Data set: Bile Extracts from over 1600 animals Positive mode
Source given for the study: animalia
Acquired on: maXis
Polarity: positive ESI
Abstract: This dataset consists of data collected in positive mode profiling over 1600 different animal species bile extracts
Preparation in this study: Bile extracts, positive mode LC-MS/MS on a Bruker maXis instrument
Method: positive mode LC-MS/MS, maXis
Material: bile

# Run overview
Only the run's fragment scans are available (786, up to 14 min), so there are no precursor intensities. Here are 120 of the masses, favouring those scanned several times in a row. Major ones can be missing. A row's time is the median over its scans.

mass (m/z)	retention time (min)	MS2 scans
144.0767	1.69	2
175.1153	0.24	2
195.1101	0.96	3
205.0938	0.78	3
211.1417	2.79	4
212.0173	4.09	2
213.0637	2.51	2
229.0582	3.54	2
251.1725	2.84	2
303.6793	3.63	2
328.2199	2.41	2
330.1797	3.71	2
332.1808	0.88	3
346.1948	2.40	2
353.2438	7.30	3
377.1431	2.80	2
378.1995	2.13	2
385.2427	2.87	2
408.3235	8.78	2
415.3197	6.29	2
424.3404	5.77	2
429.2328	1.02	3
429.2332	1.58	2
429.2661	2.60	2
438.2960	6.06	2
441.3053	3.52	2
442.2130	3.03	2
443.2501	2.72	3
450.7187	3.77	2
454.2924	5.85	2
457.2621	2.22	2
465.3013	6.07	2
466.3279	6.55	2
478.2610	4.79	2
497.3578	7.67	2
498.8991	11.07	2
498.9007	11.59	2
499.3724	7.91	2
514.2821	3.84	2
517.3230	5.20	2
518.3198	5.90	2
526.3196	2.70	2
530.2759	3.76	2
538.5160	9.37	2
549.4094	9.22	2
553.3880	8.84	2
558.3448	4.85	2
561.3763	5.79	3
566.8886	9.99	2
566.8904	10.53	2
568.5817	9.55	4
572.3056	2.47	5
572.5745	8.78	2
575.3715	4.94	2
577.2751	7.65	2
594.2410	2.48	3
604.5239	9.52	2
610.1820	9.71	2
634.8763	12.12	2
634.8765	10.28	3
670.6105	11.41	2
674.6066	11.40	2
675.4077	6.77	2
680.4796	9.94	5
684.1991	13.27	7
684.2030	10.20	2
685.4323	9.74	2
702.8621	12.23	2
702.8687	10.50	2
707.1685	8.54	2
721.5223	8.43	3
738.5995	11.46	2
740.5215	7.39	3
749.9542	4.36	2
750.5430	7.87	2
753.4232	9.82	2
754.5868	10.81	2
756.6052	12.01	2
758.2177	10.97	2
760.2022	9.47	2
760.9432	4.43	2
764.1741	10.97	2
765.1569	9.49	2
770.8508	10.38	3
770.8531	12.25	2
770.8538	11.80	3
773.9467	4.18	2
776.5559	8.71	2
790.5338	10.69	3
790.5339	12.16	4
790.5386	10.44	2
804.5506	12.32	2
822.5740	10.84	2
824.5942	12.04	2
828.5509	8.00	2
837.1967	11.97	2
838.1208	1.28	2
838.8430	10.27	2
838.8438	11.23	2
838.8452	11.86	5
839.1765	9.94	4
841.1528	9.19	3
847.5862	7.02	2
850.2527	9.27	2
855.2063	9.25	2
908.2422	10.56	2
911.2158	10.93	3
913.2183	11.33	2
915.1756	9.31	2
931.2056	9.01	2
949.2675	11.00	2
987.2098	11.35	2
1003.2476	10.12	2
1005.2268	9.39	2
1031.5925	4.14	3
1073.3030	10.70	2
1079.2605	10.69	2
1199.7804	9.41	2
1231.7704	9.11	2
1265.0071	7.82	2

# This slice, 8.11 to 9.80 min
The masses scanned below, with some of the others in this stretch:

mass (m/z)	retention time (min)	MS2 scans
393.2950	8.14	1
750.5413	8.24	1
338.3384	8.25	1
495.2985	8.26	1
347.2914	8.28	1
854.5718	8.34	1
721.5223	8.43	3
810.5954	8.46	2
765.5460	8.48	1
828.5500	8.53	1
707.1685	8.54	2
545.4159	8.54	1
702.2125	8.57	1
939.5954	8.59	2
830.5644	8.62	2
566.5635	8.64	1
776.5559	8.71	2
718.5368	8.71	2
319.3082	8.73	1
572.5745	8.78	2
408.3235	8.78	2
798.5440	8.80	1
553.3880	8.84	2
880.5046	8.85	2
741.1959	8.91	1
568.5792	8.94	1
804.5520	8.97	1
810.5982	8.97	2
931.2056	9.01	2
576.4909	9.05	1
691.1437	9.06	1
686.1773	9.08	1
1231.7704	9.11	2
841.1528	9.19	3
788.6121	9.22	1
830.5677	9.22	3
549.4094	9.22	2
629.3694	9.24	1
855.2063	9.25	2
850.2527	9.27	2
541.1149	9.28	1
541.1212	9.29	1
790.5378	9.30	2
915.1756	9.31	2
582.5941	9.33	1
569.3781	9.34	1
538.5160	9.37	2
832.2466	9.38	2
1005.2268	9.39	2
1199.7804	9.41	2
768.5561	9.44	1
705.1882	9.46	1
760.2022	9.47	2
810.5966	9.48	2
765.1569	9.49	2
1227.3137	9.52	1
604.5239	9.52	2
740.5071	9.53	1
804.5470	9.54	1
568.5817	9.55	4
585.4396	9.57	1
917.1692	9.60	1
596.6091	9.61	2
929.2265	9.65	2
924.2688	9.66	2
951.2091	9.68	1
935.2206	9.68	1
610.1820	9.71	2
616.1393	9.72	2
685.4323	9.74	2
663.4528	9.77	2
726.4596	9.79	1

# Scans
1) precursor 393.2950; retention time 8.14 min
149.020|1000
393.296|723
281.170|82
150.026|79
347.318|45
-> C22H42NaO4+; most likely C22H42O4 as [M+Na]+. No structure assigned.
Annotated peaks:
m/z 281.170 C14H26NaO4+
m/z 393.296 precursor
Candidates for C22H42O4 [M+Na]+, with the chance of each:
22% Dioctyl adipate, CCCCCCCCOC(=O)CCCCC(=O)OCCCCCCCC
78% none of these

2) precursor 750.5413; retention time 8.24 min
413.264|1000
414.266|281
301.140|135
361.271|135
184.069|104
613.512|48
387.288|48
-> Ion formula probably C43H77NO7P+. Likely class: Glycerophospholipids.
Annotated peaks:
m/z 361.271 C23H37O3+
m/z 387.288 C25H39O3+
m/z 613.512 C40H69O4+

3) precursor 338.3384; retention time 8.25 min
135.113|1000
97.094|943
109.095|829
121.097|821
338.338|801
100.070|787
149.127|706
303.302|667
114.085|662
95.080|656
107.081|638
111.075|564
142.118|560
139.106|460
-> Ion formula probably C22H44NO+. This scan alone may not settle the call. Some main peaks are unassigned, so the spectrum may be mixed.

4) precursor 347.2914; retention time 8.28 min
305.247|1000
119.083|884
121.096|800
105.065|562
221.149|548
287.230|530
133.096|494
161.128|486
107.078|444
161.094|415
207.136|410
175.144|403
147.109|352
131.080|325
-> Tentatively the lipid FA 20:4 ester of isopropanol (C23H38O2, [M+H]+). This scan alone may not settle the call.
Annotated peaks:
m/z 119.083 C9H11+
m/z 161.094 C11H13O+
m/z 207.136 C13H19O2+
m/z 221.149 C14H21O2+
m/z 305.247 C20H33O2+

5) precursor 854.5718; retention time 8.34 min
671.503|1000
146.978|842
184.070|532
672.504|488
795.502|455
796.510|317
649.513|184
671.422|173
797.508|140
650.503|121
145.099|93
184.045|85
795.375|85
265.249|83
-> Ion formula C48H82NNaO8P+; adduct and structure open. Likely class: Glycerophospholipids.

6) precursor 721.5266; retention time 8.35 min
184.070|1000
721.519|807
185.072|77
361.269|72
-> Tentatively the lipid SM 36:6;O2 (C41H73N2O6P, [M+H]+).
Annotated peaks:
m/z 184.070 C5H15NO4P+
m/z 721.519 precursor

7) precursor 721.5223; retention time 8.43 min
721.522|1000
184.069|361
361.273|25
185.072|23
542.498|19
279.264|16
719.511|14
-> Tentatively the lipid SM 36:6;O2 (C41H73N2O6P, [M+H]+). This scan alone may not settle the call.
Annotated peaks:
m/z 184.069 C5H15NO4P+
m/z 279.264 C19H35O+
m/z 721.522 precursor

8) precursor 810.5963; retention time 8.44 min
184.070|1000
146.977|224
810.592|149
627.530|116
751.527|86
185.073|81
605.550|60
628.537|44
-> Ion formula C44H86NNaO8P+; adduct and structure open. Likely class: Glycerophospholipids.
Annotated peaks:
m/z 605.550 C39H73O4+

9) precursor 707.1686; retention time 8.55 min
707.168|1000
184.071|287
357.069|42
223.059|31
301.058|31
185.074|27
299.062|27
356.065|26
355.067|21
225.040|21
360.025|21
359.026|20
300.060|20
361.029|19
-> Reads as siloxane background ion. This scan alone may not settle the call.

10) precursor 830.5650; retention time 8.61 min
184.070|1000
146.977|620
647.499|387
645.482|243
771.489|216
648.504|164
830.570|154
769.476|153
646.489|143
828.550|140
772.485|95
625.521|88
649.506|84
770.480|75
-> Ion formula C46H82NNaO8P+; adduct and structure open. Likely class: Glycerophospholipids.
Annotated peaks:
m/z 771.489 C43H73NaO8P+
m/z 772.485 C42H72NNaO8P+

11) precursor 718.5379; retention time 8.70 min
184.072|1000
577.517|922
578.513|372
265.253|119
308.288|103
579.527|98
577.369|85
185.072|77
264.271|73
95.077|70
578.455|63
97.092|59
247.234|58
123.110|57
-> Ion formula C39H77NO8P+; adduct and structure open. Likely class: Glycerophospholipids.
Annotated peaks:
m/z 184.072 C5H15NO4P+
m/z 265.253 C18H33O+
m/z 577.517 C37H69O4+

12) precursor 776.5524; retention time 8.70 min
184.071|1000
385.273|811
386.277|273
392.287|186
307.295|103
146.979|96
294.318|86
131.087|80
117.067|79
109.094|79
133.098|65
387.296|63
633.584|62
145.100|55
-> Ion formula C45H79NO7P+; adduct and structure open. Likely class: Glycerophospholipids.
Annotated peaks:
m/z 117.067 C9H9+
m/z 133.098 C10H13+
m/z 145.100 C11H13+
m/z 184.071 C5H15NO4P+
m/z 307.295 C21H39O+
m/z 387.296 C22H44O3P+

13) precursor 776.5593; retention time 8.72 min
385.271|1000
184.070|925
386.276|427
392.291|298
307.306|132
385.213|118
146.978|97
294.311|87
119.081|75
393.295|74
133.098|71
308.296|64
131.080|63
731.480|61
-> Ion formula C45H79NO7P+; adduct and structure open. Likely class: Glycerophospholipids.
Annotated peaks:
m/z 184.070 C5H15NO4P+
m/z 294.311 C20H40N+

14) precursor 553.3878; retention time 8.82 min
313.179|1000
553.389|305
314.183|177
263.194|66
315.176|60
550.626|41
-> Ion formula probably C30H58NaO5S+.
Annotated peaks:
m/z 263.194 C15H28NaO2+
m/z 553.389 precursor
Candidates for C30H58O5S [M+Na]+, with the chance of each:
37% Didodecyl 3,3'-sulphinylbispropionate, CCCCCCCCCCCCOC(=O)CC[S+]([O-])CCC(=O)OCCCCCCCCCCCC
63% none of these

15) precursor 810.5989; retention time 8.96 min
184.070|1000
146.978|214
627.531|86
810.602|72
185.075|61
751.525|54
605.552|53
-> Ion formula C44H86NNaO8P+; adduct and structure open. Likely class: Glycerophospholipids.
Annotated peaks:
m/z 751.525 C41H77NaO8P+

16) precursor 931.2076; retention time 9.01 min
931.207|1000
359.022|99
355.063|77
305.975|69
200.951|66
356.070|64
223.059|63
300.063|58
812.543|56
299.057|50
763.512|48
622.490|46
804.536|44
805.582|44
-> Reads as siloxane background ion. This scan alone may not settle the call.

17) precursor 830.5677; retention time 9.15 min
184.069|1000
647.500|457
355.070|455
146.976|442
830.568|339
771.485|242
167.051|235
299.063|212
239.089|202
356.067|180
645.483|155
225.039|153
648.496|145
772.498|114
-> Ion formula probably C46H82NNaO8P+.
Annotated peaks:
m/z 771.485 C43H73NaO8P+
m/z 830.568 precursor

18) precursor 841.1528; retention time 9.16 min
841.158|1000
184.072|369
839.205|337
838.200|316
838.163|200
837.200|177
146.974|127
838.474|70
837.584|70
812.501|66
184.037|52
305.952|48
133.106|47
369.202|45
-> Unassigned.

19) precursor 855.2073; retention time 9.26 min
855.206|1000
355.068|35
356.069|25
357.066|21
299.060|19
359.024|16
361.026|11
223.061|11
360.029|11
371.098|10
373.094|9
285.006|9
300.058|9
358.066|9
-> Ion formula probably C42H40NaO18+. This scan alone may not settle the call.
Annotated peaks:
m/z 299.060 C9H15O11+
m/z 371.098 C25H16NaO2+
m/z 855.206 precursor

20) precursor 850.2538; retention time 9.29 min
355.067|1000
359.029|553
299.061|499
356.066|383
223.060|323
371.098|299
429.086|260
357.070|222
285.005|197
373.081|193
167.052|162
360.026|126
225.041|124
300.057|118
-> Reads as siloxane background ion.

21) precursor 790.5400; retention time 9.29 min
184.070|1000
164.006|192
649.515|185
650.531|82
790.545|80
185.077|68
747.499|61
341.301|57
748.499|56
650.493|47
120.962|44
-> Ion formula probably C45H77NO8P+. Likely class: Glycerophospholipids.
Annotated peaks:
m/z 184.070 C5H15NO4P+
m/z 185.077 C9H13O4+
m/z 341.301 C21H41O3+
m/z 649.515 C43H69O4+

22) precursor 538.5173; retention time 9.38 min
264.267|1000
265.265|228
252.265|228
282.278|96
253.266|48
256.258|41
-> [M+H]+ of Cer 18:1;O2/16:0, C34H67NO3 (rule-based lipid annotation). Double-bond positions are not determined.
Annotated peaks:
m/z 252.265 C17H34N+
m/z 256.258 C16H34NO+
m/z 264.267 C18H34N+
m/z 282.278 C18H36NO+

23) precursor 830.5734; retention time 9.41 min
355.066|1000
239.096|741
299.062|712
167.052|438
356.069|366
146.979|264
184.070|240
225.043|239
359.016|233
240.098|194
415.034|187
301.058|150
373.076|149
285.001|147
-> Probably PC 38:5, C46H82NO8P, as [M+Na]+. This scan alone may not settle the call.

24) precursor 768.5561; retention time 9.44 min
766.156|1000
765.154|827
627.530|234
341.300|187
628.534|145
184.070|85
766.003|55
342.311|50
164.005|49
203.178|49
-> Ion formula probably C43H79NO8P+.

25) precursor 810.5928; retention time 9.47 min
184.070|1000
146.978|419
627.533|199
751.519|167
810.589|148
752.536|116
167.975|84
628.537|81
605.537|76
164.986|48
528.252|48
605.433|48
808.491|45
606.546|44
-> Ion formula C44H86NNaO8P+; adduct and structure open. Likely class: Glycerophospholipids.
Annotated peaks:
m/z 751.519 C41H77NaO8P+
m/z 810.589 precursor

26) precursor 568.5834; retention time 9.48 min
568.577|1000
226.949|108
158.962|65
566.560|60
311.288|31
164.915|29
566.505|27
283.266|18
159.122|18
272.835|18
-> Reads as inorganic or metal-containing ion. This scan alone may not settle the call.

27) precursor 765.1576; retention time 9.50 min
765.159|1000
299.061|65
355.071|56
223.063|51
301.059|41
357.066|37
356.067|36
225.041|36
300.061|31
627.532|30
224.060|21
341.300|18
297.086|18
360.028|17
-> Reads as siloxane background ion. This scan alone may not settle the call.

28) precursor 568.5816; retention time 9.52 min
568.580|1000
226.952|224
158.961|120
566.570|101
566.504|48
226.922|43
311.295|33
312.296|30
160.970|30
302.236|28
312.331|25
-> Reads as inorganic or metal-containing ion. This scan alone may not settle the call.

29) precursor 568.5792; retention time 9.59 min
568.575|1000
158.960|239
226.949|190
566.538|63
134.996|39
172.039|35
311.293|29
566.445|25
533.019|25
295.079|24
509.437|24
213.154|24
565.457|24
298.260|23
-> Reads as inorganic or metal-containing ion. This scan alone may not settle the call.

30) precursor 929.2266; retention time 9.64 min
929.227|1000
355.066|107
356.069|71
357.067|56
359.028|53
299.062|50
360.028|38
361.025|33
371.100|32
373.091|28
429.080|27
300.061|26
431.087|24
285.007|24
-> Reads as siloxane background ion.

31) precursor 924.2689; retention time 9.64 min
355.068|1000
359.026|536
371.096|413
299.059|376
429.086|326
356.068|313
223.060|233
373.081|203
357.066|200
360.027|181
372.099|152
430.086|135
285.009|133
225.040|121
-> Reads as siloxane background ion.

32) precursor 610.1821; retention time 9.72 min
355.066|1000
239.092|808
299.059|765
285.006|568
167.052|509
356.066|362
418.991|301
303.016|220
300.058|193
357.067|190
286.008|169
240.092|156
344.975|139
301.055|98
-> Reads as siloxane background ion.

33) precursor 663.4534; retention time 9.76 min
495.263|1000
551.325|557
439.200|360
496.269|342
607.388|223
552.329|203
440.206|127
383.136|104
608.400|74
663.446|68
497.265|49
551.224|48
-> C42H63O4P, seen as [M+H]+. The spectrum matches Tris(2,4-di-tert-butylphenyl)phosphate, CC(C)(C)c1ccc(OP(=O)(Oc2ccc(C(C)(C)C)cc2C(C)(C)C)Oc2ccc(C(C)(C)C)cc2C(C)(C)C)c(C(C)(C)C)c1 (MSI level 2). Regioisomers cannot be ruled out by MS2. Class: Organic acids and derivatives / Organic phosphoric acids and derivatives.
Annotated peaks:
m/z 383.136 C22H24O4P+
m/z 439.200 C26H32O4P+
m/z 495.263 C30H40O4P+
m/z 551.325 C34H48O4P+
m/z 607.388 C38H56O4P+
m/z 663.446 precursor

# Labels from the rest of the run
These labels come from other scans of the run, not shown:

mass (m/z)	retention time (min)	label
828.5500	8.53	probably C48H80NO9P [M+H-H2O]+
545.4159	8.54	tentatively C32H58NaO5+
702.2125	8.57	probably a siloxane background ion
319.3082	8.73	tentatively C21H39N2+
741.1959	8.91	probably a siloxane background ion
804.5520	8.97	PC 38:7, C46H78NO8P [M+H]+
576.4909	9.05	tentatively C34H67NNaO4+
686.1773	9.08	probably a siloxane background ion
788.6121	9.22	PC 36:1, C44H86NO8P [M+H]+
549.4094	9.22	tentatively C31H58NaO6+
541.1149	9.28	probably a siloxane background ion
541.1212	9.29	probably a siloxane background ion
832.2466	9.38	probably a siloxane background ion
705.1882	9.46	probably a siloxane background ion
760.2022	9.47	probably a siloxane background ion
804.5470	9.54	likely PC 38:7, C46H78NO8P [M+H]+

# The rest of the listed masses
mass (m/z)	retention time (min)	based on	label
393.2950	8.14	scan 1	probably C22H42O4 [M+Na]+
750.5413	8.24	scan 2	tentatively C43H77NO7P+
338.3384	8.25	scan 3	tentatively C22H44NO+ (the spectrum may be mixed)
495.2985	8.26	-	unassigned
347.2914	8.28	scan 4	tentatively FA 20:4 ester of isopropanol, C23H38O2 [M+H]+
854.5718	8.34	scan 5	C48H82NNaO8P+
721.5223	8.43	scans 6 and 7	tentatively SM 36:6;O2, C41H73N2O6P [M+H]+
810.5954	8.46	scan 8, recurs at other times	C44H86NNaO8P+ (perhaps background, or a peak's tail)
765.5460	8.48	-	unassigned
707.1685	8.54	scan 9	probably a siloxane background ion
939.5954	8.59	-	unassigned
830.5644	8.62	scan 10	C46H82NNaO8P+
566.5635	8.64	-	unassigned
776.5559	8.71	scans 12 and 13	C45H79NO7P+
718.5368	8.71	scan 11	C39H77NO8P+
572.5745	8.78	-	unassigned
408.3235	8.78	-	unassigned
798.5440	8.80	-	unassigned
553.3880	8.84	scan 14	tentatively C30H58NaO5S+
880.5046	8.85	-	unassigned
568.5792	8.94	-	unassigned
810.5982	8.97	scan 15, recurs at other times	C44H86NNaO8P+ (perhaps background, or a peak's tail)
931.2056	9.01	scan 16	probably a siloxane background ion
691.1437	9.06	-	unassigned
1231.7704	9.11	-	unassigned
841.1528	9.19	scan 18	unassigned
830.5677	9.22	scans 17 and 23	likely PC 38:5, C46H82NO8P [M+Na]+
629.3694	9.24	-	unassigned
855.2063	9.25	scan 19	tentatively C42H40NaO18+
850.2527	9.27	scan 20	probably a siloxane background ion
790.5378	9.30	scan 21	tentatively C45H77NO8P+
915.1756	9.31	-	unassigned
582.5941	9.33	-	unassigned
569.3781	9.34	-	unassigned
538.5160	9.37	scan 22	Cer 18:1;O2/16:0, C34H67NO3 [M+H]+
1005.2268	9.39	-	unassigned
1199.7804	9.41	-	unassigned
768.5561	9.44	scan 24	tentatively C43H79NO8P+
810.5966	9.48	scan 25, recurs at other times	C44H86NNaO8P+ (perhaps background, or a peak's tail)
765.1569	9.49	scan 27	probably a siloxane background ion
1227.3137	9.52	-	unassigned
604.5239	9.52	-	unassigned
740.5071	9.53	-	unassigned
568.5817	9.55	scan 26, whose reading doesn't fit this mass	unassigned
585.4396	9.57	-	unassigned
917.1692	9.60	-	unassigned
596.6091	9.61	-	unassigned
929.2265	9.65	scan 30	probably a siloxane background ion
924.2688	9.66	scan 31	probably a siloxane background ion
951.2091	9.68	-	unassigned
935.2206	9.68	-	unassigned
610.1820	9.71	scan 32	probably a siloxane background ion
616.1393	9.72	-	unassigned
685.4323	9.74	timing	probably [M+Na]+ of the molecule that gives 663.4528 (putatively Tris(2,4-di-tert-butylphenyl)phosphate), usually a lab contaminant
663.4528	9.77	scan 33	putatively Tris(2,4-di-tert-butylphenyl)phosphate, C42H63O4P [M+H]+, usually a lab contaminant
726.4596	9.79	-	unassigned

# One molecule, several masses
- At 9.77 min, 2 masses probably come from one molecule, putatively Tris(2,4-di-tert-butylphenyl)phosphate (C42H63O4P), usually a lab contaminant: 663.4528 [M+H]+ and 685.4323 [M+Na]+.